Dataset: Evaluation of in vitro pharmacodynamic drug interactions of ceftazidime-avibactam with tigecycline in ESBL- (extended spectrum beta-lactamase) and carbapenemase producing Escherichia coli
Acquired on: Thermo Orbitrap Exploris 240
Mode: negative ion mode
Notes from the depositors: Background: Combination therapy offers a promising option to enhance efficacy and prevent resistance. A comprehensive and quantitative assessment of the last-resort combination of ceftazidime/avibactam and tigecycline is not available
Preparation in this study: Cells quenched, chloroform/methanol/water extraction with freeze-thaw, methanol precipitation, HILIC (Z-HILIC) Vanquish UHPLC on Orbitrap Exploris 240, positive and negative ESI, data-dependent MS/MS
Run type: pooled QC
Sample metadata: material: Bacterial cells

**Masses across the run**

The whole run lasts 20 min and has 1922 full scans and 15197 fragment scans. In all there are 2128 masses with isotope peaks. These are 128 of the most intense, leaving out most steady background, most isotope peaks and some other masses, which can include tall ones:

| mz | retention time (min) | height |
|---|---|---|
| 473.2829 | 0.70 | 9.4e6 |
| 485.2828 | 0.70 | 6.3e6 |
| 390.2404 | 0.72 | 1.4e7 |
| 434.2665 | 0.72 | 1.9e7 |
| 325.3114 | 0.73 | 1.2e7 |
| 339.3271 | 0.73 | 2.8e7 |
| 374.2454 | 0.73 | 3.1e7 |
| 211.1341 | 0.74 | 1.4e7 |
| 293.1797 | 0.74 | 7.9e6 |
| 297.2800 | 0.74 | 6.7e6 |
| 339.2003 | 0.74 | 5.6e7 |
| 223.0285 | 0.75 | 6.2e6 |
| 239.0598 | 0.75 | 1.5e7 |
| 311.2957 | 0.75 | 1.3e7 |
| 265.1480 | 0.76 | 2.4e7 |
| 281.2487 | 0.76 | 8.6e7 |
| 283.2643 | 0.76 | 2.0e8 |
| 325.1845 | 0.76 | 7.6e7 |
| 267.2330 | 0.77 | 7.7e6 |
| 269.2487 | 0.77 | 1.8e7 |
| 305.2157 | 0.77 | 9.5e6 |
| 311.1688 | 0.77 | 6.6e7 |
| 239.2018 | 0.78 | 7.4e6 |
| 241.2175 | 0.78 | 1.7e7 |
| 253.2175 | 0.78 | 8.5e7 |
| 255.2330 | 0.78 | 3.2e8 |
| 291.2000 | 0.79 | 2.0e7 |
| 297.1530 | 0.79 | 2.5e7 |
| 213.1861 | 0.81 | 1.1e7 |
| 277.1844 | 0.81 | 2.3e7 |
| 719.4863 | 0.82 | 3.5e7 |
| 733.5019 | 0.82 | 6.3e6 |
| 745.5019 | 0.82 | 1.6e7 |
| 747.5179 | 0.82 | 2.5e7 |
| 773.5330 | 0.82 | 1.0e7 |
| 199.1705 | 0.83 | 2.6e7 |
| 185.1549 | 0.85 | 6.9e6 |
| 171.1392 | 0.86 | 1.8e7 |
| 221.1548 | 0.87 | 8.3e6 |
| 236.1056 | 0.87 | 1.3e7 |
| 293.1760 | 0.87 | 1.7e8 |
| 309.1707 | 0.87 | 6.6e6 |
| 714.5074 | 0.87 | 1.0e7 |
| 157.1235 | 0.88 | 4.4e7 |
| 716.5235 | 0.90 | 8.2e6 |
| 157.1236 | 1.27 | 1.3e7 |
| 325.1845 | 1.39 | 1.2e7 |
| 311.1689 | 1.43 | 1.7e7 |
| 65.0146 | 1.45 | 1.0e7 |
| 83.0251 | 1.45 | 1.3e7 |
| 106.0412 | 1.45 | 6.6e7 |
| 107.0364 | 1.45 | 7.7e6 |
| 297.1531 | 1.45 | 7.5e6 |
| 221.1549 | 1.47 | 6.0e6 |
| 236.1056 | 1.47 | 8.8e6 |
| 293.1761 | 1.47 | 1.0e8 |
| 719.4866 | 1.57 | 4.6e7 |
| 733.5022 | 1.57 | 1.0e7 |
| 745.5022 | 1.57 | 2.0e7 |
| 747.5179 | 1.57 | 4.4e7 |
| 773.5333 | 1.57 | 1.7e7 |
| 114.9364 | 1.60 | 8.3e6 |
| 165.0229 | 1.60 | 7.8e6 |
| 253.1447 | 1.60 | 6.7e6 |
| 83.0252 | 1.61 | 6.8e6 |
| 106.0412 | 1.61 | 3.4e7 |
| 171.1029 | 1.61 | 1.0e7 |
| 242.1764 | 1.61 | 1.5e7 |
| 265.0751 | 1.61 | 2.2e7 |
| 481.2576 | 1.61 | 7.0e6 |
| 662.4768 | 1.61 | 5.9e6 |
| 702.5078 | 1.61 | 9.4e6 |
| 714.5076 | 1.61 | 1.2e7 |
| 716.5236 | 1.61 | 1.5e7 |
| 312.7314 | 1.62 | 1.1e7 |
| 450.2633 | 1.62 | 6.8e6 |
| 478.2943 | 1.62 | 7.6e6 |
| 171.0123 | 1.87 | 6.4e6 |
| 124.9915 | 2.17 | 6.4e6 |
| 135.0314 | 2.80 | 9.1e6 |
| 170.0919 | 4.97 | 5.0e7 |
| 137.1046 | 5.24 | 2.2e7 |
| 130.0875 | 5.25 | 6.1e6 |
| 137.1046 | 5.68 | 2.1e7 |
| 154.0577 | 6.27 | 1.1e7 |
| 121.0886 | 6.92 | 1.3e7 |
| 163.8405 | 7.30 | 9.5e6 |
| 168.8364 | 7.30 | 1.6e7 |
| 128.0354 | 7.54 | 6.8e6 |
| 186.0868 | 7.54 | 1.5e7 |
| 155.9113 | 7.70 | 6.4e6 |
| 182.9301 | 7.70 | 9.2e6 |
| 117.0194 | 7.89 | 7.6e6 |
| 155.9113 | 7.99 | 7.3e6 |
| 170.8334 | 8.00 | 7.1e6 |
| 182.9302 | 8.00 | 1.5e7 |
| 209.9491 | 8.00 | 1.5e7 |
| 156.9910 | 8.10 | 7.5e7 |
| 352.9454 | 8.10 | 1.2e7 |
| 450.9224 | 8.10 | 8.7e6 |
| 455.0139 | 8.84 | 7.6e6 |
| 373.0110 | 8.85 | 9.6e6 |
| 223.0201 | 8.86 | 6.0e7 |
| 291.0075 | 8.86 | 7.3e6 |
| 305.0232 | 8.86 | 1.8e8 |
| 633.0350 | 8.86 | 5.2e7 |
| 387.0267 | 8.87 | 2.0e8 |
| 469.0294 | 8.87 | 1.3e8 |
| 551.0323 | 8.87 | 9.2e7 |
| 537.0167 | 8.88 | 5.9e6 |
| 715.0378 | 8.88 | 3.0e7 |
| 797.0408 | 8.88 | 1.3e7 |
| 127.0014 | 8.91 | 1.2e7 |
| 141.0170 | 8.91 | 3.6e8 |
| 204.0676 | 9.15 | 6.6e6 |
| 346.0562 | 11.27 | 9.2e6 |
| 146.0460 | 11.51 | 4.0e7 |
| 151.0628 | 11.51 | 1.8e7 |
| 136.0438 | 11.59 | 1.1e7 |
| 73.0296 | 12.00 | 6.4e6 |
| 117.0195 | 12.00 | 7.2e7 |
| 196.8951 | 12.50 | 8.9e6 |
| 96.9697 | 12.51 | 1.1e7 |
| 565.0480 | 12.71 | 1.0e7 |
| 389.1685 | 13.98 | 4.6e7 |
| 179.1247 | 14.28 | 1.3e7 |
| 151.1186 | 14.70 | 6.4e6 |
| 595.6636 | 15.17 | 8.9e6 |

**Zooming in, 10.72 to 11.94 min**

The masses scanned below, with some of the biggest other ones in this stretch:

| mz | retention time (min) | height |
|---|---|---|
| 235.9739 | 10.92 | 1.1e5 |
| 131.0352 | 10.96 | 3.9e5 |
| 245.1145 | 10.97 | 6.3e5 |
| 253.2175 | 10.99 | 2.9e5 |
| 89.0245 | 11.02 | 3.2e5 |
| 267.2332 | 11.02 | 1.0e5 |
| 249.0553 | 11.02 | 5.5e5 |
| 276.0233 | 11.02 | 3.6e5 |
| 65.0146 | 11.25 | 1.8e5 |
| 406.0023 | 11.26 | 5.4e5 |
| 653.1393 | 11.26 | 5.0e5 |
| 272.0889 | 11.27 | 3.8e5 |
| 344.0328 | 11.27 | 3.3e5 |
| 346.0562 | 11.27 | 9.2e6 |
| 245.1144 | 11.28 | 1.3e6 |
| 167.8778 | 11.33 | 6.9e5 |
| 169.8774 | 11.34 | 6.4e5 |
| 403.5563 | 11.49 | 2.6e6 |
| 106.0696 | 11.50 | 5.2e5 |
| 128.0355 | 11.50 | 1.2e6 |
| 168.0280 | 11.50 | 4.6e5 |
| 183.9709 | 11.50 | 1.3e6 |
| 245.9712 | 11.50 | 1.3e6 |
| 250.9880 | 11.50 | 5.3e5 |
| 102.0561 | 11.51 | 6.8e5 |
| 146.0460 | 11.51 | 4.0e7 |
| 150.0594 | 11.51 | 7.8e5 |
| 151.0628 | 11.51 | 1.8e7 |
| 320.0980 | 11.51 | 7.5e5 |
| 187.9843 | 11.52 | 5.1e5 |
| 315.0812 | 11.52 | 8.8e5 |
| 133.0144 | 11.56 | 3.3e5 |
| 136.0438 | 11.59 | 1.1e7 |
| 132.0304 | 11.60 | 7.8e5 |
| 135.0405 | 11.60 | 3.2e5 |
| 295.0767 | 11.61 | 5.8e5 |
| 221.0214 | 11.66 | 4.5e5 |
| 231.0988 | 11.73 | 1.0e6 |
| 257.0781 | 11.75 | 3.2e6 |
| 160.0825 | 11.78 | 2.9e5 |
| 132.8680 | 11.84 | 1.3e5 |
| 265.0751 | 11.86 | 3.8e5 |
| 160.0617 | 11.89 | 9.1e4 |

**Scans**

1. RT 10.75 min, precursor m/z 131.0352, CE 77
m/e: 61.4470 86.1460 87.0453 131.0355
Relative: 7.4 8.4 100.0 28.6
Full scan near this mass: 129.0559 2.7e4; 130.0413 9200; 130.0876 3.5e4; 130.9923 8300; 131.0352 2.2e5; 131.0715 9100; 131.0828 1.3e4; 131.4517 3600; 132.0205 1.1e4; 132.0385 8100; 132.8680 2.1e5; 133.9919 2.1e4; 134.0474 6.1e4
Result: Ion formula C5H7O4-; adduct and structure open. Class: Fatty Acyls. This scan alone may not settle the call.
Assigned peaks:
  131.0355: precursor
  87.0453: C4H7O2-

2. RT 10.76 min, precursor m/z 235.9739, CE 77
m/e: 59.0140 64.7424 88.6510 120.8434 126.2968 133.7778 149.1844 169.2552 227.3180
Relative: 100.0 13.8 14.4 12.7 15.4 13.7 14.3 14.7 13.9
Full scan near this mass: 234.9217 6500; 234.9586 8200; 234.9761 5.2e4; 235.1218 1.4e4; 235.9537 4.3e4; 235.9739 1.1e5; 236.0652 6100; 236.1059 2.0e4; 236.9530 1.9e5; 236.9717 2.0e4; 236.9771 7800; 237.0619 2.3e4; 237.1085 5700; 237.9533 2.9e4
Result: Likely inorganic or metal-containing ion. This scan alone may not settle the call.

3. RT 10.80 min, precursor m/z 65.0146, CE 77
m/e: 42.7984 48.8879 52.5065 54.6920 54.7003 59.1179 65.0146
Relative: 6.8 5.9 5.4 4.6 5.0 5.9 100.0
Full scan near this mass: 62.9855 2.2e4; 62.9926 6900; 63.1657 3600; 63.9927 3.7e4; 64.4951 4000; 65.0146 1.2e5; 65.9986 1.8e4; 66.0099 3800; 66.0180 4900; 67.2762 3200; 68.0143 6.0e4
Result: Ion formula C3HN2-; adduct and structure open. This scan alone may not settle the call.

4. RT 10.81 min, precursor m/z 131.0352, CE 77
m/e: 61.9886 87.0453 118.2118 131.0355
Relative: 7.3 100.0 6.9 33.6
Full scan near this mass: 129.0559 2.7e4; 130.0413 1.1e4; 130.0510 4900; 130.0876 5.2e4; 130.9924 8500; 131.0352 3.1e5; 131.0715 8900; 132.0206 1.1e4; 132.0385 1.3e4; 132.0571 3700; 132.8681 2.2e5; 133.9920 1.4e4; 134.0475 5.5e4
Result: Ion formula C5H7O4-; adduct and structure open. Class: Fatty Acyls.
Assigned peaks:
  131.0355: precursor
  87.0453: C4H7O2-

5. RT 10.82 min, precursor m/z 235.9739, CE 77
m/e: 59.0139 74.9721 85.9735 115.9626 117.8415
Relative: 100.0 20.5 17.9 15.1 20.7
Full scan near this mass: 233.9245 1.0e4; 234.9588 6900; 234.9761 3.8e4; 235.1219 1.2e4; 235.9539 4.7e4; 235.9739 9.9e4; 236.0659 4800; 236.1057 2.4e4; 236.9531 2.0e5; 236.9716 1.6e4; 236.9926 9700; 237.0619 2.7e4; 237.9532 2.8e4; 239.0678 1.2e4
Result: Likely inorganic or metal-containing ion.

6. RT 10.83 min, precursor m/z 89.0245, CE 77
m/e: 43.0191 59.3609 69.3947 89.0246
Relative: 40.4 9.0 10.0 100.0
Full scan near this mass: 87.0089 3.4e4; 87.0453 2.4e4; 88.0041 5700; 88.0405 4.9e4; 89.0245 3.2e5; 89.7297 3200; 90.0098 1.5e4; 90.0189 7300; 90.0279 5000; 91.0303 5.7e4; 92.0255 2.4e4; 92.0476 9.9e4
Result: Ion formula C3H5O3-; adduct and structure open. This scan alone may not settle the call.
Assigned peaks:
  89.0246: precursor
  43.0191: C2H3O-

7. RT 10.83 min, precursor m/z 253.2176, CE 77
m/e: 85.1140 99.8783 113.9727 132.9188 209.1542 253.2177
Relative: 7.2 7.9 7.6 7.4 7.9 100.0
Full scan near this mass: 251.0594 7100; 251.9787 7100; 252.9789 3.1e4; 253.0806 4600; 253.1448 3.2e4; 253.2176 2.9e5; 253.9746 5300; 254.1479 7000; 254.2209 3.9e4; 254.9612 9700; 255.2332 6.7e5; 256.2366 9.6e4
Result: C16H29O2-; most likely C16H30O2 as [M-H]-. No structure assigned.

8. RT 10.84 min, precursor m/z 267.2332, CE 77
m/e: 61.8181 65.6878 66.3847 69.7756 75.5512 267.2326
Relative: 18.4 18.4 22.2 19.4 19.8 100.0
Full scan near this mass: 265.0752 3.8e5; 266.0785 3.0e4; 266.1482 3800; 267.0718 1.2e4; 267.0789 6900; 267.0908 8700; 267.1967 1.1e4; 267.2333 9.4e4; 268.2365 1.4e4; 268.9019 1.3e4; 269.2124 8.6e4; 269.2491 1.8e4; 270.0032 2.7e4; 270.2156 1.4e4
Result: Tentative composition C17H31O2-. This scan alone may not settle the call.

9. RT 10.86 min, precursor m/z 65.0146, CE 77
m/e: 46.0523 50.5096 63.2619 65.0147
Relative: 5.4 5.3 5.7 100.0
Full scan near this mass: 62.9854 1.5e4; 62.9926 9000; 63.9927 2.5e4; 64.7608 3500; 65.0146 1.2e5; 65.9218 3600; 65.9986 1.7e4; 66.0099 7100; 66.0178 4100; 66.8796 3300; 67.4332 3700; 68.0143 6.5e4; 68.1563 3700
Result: Tentative composition C3HN2-. This scan alone may not settle the call.

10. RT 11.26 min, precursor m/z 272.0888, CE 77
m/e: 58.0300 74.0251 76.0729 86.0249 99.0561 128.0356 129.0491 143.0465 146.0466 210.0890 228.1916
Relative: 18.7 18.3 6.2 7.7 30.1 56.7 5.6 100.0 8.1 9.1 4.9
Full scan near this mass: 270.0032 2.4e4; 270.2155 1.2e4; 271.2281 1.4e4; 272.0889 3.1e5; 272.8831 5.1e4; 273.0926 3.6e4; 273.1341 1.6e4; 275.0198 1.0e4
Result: Ion formula C10H14N3O6-; adduct and structure open. Class: Carboxylic acids and derivatives.
Assigned peaks:
  210.0890: C9H12N3O3-
  146.0466: C5H8NO4-
  143.0465: C5H7N2O3-
  128.0356: C5H6NO3-
  99.0561: C4H7N2O-
  86.0249: C3H4NO2-
  74.0251: C2H4NO2-
  58.0300: C2H4NO-

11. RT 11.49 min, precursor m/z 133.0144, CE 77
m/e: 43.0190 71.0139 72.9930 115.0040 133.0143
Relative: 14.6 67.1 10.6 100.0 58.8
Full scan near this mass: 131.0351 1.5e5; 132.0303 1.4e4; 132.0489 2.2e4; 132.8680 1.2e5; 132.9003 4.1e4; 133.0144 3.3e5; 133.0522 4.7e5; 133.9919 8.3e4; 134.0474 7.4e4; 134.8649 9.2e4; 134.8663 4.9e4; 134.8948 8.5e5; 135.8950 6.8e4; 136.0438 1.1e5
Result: Ion formula C4H5O5-; adduct and structure open.
Assigned peaks:
  133.0143: precursor
  115.0040: C4H3O4-
  72.9930: C2HO3-
  71.0139: C3H3O2-
  43.0190: C2H3O-

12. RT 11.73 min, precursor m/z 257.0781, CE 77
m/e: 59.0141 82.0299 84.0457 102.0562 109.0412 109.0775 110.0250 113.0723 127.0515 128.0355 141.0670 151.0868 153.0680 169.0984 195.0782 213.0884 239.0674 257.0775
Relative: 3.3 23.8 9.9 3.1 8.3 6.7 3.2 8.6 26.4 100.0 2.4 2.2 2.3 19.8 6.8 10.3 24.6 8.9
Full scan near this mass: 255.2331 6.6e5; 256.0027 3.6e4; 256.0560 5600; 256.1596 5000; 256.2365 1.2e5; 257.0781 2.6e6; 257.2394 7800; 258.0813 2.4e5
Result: Ion formula C10H13N2O6-; adduct and structure open. Class: Carboxylic acids and derivatives.
Assigned peaks:
  257.0775: precursor
  239.0674: C10H11N2O5-
  213.0884: C9H13N2O4-
  195.0782: C9H11N2O3-
  169.0984: C8H13N2O2-
  128.0355: C5H6NO3-
  127.0515: C5H7N2O2-
  113.0723: C5H9N2O-
  109.0775: C6H9N2-
  109.0412: C5H5N2O-
  84.0457: C4H6NO-
  82.0299: C4H4NO-

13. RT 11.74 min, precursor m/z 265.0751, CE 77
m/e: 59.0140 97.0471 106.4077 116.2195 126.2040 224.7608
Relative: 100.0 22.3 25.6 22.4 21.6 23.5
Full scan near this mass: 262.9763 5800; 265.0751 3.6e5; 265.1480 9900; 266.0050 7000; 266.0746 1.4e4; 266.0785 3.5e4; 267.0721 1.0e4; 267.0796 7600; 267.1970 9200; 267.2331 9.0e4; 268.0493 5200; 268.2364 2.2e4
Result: Tentative composition C10H17O6S-. Much of the strong signal is not assigned to this ion.

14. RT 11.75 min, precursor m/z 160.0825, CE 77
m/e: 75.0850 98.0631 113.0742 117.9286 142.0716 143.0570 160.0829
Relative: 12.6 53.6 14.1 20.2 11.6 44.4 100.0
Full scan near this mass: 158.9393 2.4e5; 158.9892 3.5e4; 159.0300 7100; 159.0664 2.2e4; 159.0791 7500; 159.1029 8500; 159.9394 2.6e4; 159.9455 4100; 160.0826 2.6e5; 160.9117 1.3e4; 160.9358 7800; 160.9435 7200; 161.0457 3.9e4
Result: Neutral losses: NH3 to 143.0570, H2O to 142.0716.

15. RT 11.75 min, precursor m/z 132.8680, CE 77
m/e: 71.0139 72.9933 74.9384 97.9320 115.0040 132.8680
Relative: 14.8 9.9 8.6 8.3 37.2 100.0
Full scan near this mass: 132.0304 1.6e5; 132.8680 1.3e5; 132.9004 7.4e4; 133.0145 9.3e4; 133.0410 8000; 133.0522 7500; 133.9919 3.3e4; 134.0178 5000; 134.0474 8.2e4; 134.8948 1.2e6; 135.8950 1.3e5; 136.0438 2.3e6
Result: Not annotated. The spectrum may be mixed.

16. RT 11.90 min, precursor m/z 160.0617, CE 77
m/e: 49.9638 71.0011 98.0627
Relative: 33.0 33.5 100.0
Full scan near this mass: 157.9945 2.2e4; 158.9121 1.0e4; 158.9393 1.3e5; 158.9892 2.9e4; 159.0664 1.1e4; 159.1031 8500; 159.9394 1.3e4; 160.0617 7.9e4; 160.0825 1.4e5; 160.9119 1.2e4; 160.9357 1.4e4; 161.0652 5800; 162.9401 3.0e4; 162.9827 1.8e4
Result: Ion formula C6H10NO4-; adduct and structure open. The spectrum may be mixed.

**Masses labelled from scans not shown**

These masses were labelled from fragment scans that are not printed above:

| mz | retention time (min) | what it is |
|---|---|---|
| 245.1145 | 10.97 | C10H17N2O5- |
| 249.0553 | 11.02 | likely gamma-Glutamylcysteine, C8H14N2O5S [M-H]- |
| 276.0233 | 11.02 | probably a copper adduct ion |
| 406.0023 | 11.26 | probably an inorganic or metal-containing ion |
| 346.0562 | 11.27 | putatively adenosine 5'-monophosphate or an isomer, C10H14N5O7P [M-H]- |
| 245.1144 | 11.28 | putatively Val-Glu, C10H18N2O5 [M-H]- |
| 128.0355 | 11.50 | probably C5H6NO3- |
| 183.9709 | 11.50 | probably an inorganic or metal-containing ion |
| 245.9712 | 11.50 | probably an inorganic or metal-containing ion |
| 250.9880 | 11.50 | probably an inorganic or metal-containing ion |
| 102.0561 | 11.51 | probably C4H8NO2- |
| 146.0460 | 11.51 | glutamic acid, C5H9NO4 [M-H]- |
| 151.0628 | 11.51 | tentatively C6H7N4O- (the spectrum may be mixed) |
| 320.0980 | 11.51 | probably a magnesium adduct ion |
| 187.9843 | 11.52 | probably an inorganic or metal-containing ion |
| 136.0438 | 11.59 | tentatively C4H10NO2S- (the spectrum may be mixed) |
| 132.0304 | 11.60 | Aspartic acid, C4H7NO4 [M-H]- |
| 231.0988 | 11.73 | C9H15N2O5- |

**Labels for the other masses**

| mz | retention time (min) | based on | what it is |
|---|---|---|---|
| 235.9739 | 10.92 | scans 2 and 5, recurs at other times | probably an inorganic or metal-containing ion (perhaps background, or a peak's tail) |
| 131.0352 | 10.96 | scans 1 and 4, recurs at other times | probably C5H7O4- (perhaps background, or a peak's tail) |
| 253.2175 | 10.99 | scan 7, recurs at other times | probably C16H30O2 [M-H]- (perhaps background, or a peak's tail) |
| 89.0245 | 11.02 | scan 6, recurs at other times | probably C3H5O3- (perhaps background, or a peak's tail) |
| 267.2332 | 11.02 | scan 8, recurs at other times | tentatively C17H31O2- (perhaps background, or a peak's tail) |
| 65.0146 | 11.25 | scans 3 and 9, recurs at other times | probably C3HN2- (perhaps background, or a peak's tail) |
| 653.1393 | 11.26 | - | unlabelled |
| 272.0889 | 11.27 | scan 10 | C10H14N3O6- |
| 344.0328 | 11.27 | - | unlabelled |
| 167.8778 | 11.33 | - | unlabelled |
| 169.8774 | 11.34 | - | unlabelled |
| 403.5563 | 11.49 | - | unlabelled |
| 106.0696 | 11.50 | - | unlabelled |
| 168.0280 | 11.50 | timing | probably [M+Na-2H]- of the molecule that gives 146.0460 (glutamic acid) |
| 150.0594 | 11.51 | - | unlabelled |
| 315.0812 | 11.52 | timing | probably [2M+Na-2H]- of the molecule that gives 146.0460 (glutamic acid) |
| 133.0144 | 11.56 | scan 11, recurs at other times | C4H5O5- (perhaps background, or a peak's tail) |
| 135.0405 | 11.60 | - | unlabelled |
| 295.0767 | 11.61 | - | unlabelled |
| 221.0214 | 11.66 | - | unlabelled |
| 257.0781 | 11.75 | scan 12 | C10H13N2O6- |
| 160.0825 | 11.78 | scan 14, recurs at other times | unlabelled (perhaps background, or a peak's tail) |
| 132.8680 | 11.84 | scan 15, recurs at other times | unlabelled (perhaps background, or a peak's tail) |
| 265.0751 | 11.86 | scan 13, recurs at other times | tentatively C10H17O6S- (the spectrum may be mixed) (perhaps background, or a peak's tail) |
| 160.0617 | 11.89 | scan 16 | probably C6H10NO4- (the spectrum may be mixed) |

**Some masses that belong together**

- At 11.51 min, 3 masses probably come from one molecule, glutamic acid (C5H9NO4): 146.0460 [M-H]-, 168.0280 [M+Na-2H]- and 315.0812 [2M+Na-2H]-.